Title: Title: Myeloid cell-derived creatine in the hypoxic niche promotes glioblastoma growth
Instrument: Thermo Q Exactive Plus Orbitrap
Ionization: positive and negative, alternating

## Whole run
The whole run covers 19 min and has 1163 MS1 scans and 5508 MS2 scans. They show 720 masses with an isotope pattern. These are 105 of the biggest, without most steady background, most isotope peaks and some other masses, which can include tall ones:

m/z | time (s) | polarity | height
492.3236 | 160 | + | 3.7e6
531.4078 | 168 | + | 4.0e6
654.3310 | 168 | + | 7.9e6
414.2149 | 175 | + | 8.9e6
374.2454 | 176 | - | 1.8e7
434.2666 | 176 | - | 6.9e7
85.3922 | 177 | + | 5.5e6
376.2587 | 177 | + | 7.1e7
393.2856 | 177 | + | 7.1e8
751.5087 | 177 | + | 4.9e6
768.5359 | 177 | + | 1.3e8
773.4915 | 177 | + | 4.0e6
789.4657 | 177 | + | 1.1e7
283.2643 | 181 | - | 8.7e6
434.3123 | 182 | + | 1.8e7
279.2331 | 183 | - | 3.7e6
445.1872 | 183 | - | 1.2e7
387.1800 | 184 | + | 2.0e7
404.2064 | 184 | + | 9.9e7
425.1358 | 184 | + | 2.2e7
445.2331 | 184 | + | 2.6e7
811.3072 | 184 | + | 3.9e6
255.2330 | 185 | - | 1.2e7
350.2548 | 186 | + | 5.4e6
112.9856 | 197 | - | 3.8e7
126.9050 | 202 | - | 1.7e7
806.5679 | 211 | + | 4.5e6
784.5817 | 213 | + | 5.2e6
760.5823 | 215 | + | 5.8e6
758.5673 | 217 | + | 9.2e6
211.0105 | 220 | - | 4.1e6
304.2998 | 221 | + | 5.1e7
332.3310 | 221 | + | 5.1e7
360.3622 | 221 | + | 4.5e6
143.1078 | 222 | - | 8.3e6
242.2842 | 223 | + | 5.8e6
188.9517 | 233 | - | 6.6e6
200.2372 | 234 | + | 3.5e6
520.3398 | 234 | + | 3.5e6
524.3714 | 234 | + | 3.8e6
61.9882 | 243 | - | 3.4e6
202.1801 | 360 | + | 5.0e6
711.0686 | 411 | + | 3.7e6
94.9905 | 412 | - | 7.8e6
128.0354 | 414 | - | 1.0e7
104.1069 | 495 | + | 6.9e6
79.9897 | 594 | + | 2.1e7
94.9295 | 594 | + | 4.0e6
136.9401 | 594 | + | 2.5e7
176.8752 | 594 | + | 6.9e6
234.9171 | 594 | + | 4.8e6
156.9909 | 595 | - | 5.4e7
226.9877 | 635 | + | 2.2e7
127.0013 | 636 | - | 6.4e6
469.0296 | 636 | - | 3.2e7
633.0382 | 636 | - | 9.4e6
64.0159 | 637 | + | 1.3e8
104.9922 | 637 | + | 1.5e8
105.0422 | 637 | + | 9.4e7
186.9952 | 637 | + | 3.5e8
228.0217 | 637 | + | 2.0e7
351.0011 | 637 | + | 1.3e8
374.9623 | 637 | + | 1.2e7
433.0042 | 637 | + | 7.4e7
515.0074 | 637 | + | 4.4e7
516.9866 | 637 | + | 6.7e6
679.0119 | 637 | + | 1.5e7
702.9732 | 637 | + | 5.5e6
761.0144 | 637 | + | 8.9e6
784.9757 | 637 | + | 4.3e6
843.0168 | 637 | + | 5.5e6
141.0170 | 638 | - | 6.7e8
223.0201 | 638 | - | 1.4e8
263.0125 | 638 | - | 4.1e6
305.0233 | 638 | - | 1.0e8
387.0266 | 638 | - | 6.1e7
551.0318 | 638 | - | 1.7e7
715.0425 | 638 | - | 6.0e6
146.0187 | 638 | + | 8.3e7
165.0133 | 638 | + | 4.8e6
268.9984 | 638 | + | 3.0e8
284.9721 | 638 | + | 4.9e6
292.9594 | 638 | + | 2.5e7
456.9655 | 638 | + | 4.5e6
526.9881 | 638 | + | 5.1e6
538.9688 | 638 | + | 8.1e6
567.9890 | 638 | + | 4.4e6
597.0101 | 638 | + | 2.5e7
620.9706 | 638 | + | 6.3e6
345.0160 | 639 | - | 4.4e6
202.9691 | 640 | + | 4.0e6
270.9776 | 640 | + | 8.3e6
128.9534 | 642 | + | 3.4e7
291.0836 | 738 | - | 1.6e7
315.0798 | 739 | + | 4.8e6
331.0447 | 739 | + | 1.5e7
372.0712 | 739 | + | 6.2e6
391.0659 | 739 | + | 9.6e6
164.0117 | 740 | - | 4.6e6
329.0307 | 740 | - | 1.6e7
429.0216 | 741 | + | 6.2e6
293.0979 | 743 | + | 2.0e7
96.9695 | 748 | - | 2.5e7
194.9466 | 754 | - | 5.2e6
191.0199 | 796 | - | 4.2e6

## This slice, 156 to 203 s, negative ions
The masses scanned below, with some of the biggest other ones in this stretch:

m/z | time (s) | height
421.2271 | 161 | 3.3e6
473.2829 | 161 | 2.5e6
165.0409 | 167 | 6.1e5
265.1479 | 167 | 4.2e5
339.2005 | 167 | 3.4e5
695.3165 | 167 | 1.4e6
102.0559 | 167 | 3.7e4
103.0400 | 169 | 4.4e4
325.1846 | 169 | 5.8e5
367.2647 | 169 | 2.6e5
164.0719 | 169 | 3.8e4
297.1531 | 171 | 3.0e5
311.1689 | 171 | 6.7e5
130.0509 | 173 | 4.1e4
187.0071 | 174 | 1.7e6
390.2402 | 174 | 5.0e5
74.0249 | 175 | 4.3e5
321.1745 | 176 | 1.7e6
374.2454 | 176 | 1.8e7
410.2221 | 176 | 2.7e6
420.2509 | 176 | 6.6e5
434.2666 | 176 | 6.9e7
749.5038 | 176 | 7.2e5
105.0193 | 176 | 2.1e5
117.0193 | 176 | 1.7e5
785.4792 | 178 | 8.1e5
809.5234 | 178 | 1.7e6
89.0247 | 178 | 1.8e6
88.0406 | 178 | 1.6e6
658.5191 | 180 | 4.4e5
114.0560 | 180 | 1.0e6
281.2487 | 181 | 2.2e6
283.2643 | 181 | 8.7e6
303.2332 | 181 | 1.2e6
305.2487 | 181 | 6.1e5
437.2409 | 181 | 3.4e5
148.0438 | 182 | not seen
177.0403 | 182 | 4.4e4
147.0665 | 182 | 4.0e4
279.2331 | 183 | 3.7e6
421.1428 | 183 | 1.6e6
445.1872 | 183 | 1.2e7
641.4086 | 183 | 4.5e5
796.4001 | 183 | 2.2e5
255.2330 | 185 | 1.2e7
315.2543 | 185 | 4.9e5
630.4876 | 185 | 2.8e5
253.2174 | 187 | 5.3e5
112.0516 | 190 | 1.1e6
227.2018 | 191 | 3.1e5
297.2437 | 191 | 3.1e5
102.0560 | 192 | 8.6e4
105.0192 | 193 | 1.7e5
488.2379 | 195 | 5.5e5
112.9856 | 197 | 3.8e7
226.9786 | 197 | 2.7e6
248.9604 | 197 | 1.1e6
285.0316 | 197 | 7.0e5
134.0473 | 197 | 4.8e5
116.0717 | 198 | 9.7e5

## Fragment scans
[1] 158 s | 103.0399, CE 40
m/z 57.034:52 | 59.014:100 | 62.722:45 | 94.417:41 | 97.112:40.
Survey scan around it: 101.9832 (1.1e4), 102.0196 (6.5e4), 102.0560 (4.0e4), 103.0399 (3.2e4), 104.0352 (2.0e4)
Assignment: Ion formula C4H7O3-; adduct and structure open.
Peak formulas, by exact mass: 57.034 C3H5O- (CH2O2 lost); 59.014 C2H3O2- (C2H4O lost)

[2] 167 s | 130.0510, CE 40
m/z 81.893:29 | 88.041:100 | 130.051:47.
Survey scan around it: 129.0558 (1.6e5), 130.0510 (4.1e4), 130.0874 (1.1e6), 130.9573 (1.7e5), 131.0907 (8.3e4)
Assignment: Likely formula C5H9NO3 ([M-H]-, ion C5H8NO3-). The spectrum may be mixed.
Possible structures for C5H9NO3 [M-H]- (probability): N-acetylalanine, CC(=O)NC(C)C(=O)O: 22%; N-Acetyl-beta-alanine, CC(=O)NCCC(=O)O: 6%; something else: 72%
Peak formulas, by exact mass: 88.041 C3H6NO2- (C2H2O lost); 130.051 precursor

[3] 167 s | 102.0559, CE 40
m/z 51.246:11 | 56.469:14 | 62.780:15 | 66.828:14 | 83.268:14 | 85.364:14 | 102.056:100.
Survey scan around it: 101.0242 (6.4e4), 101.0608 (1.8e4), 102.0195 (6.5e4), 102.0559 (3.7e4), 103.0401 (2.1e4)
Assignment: Ion formula C4H8NO2-; adduct and structure open. This scan alone may not settle the call. The spectrum may be mixed.

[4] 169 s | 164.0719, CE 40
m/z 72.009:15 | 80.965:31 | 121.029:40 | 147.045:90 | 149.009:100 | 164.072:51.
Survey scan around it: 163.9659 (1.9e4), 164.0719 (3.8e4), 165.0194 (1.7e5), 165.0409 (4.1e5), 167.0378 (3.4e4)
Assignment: Ion formula C9H10NO2-; adduct and structure open.
Peak formulas, by exact mass: 72.009 C2H2NO2- (C7H8 lost); 121.029 C7H5O2- (C2H5N lost); 147.045 C9H7O2- (NH3 lost); 164.072 precursor

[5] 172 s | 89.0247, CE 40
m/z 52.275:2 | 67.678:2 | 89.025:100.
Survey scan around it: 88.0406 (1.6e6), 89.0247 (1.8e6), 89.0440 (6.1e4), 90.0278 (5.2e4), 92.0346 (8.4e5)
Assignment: Tentative composition C3H5O3-. This scan alone may not settle the call.

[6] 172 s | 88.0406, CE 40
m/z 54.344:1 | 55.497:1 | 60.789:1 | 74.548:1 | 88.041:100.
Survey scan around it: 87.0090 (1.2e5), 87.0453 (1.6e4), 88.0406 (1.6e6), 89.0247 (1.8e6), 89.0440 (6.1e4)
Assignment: Tentative composition C3H6NO2-. May be an in-source fragment.

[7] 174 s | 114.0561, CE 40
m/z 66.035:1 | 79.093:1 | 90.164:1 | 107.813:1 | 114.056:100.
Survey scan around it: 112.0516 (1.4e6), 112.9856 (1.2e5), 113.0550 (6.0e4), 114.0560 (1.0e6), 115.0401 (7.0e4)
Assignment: Ion formula C5H8NO2-; adduct and structure open. This scan alone may not settle the call.

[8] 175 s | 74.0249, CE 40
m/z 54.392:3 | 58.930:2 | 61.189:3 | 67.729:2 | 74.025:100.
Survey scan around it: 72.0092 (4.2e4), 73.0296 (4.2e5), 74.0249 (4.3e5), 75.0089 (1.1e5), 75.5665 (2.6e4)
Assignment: Tentative composition C2H4NO2-. May be an in-source fragment.

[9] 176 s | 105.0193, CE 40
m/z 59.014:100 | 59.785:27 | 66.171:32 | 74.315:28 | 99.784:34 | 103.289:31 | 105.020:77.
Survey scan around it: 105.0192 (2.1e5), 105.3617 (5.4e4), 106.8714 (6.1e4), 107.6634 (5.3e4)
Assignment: Ion formula C3H5O4-; adduct and structure open. This scan alone may not settle the call.

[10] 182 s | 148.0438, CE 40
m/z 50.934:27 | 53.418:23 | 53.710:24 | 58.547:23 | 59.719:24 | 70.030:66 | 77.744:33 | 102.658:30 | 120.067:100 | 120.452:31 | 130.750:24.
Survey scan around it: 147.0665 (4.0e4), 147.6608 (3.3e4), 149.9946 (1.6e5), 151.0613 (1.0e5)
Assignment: Tentative composition C5H10NO2S-. Much of the strong signal is not assigned to this ion.

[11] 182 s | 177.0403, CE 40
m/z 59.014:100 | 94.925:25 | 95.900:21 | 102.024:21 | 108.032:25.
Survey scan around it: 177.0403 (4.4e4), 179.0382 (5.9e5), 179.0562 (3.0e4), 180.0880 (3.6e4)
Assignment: Ion formula C6H9O6-; adduct and structure open.
Peak formulas, by exact mass: 59.014 C2H3O2- (C4H6O4 lost)

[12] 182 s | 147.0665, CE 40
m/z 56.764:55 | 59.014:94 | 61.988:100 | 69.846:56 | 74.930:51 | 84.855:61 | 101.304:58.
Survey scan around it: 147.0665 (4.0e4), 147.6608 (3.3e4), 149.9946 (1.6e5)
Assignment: Tentative composition C6H11O4-. Much of the strong signal is not assigned to this ion.

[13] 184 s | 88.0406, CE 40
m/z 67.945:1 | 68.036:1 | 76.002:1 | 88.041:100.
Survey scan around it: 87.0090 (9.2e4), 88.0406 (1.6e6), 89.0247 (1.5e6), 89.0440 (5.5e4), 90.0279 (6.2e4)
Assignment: Tentative composition C3H6NO2-. May be an in-source fragment.

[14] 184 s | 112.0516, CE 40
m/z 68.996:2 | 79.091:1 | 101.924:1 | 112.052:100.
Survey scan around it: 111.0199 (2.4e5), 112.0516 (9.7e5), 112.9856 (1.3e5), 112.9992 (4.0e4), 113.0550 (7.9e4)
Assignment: Tentative composition C4H6N3O-.

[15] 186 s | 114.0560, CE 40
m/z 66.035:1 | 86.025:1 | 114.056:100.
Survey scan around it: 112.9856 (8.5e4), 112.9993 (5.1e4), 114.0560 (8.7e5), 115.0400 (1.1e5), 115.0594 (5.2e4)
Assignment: Proline, O=C(O)C1CCCN1 or a close isomer (C5H9NO2, [M-H]-). Likely class: Carboxylic acids and derivatives.
Possible structures for C5H9NO2 [M-H]- (probability): Proline, O=C(O)C1CCCN1: 48%; something else: 52%
Peak formulas, by exact mass: 66.035 C4H4N- (CH4O2 lost); 86.025 C3H4NO2- (C2H4 lost); 114.056 precursor

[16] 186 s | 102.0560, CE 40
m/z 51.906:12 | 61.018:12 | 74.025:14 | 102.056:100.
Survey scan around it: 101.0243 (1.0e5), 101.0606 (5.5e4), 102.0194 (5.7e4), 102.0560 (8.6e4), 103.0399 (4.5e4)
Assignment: Likely formula C4H9NO2 ([M-H]-, ion C4H8NO2-).
Possible structures for C4H9NO2 [M-H]- (probability): N-Ethylglycine, CCNCC(=O)O: 8%; gamma-Aminobutyric acid, NCCCC(=O)O: 6%; something else: 86%
Peak formulas, by exact mass: 74.025 C2H4NO2- (C2H4 lost); 102.056 precursor

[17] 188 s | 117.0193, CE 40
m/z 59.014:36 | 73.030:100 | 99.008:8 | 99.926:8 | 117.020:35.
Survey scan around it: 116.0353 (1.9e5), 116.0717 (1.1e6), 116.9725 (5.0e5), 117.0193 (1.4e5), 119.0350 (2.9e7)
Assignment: Ion formula C4H5O4-; adduct and structure open.
Peak formulas, by exact mass: 59.014 C2H3O2- (C2H2O2 lost); 73.030 C3H5O2- (CO2 lost); 99.008 C4H3O3- (H2O lost); 117.020 precursor

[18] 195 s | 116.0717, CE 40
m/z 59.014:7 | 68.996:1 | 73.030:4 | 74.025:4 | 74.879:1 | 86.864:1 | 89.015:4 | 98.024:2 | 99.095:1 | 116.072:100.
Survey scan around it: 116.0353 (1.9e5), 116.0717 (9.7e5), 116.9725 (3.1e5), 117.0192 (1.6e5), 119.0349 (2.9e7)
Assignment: Ion formula C5H10NO2-; adduct and structure open. Likely class: Carboxylic acids and derivatives.
Peak formulas, by exact mass: 59.014 C2H3O2- (C3H7N lost); 73.030 C3H5O2- (C2H5N lost); 74.025 C2H4NO2- (C3H6 lost); 116.072 precursor

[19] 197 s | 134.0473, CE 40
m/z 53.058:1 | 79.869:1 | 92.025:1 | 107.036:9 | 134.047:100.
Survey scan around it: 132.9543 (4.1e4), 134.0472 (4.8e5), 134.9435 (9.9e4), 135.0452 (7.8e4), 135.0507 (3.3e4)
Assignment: Ion formula C5H4N5-; adduct and structure open.
Peak formulas, by exact mass: 92.025 C4H2N3- (CH2N2 lost); 107.036 C4H3N4- (HCN lost); 134.047 precursor

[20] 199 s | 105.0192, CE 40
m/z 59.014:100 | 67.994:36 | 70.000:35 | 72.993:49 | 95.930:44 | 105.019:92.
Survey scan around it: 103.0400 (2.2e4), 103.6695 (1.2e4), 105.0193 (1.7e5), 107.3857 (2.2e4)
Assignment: Ion formula C3H5O4-; adduct and structure open. Likely class: Organooxygen compounds.
Peak formulas, by exact mass: 59.014 C2H3O2- (CH2O2 lost); 72.993 C2HO3- (CH4O lost); 105.019 precursor

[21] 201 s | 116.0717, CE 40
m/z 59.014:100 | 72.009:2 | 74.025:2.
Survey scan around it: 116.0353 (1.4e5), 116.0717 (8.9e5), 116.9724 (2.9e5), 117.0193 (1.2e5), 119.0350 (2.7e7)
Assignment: Ion formula C5H10NO2-; adduct and structure open.
Peak formulas, by exact mass: 59.014 C2H3O2- (C3H7N lost)

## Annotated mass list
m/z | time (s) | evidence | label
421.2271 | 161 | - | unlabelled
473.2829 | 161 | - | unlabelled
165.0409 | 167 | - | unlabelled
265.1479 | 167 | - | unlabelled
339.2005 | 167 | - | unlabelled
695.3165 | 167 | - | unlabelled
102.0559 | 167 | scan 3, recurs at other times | probably C4H8NO2- (the spectrum may be mixed) (perhaps background, or a peak's tail)
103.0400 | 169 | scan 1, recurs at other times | C4H7O3- (perhaps background, or a peak's tail)
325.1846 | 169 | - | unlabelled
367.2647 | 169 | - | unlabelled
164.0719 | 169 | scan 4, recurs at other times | C9H10NO2- (perhaps background, or a peak's tail)
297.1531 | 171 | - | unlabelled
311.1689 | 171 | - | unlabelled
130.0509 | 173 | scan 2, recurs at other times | probably C5H9NO3 [M-H]- (the spectrum may be mixed) (perhaps background, or a peak's tail)
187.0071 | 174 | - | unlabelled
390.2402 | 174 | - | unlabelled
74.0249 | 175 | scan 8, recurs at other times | tentatively C2H4NO2- (perhaps background, or a peak's tail)
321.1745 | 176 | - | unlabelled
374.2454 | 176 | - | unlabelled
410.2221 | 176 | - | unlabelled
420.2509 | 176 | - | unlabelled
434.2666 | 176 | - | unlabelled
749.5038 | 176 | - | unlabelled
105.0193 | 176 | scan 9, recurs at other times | probably C3H5O4- (perhaps background, or a peak's tail)
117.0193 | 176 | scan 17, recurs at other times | C4H5O4- (perhaps background, or a peak's tail)
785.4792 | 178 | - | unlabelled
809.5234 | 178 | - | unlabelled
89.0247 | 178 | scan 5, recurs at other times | tentatively C3H5O3- (perhaps background, or a peak's tail)
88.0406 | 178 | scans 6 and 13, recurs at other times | tentatively C3H6NO2- (perhaps background, or a peak's tail)
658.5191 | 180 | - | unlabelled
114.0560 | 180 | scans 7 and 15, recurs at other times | Proline or an isomer, C5H9NO2 [M-H]- (perhaps background, or a peak's tail)
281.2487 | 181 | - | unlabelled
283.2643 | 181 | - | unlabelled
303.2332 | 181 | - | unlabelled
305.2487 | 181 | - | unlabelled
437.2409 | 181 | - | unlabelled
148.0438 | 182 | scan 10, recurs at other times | tentatively C5H10NO2S- (the spectrum may be mixed) (not in the survey scan, so doubtful) (perhaps background, or a peak's tail)
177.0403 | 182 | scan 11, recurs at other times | C6H9O6- (perhaps background, or a peak's tail)
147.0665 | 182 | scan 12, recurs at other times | tentatively C6H11O4- (the spectrum may be mixed) (perhaps background, or a peak's tail)
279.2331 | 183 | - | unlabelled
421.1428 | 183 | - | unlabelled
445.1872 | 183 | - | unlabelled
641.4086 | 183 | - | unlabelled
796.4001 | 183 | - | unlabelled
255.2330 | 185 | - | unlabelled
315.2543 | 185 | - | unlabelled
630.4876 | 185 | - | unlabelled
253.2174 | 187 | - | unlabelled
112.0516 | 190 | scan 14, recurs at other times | tentatively C4H6N3O- (perhaps background, or a peak's tail)
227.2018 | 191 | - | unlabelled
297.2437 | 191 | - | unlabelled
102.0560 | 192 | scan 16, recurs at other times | probably C4H9NO2 [M-H]- (perhaps background, or a peak's tail)
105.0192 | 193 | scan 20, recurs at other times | C3H5O4- (perhaps background, or a peak's tail)
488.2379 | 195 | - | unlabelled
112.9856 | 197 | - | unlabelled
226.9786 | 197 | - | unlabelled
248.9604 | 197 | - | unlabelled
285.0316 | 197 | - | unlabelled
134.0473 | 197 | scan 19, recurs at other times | C5H4N5- (perhaps background, or a peak's tail)
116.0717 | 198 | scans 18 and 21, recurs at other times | C5H10NO2- (perhaps background, or a peak's tail)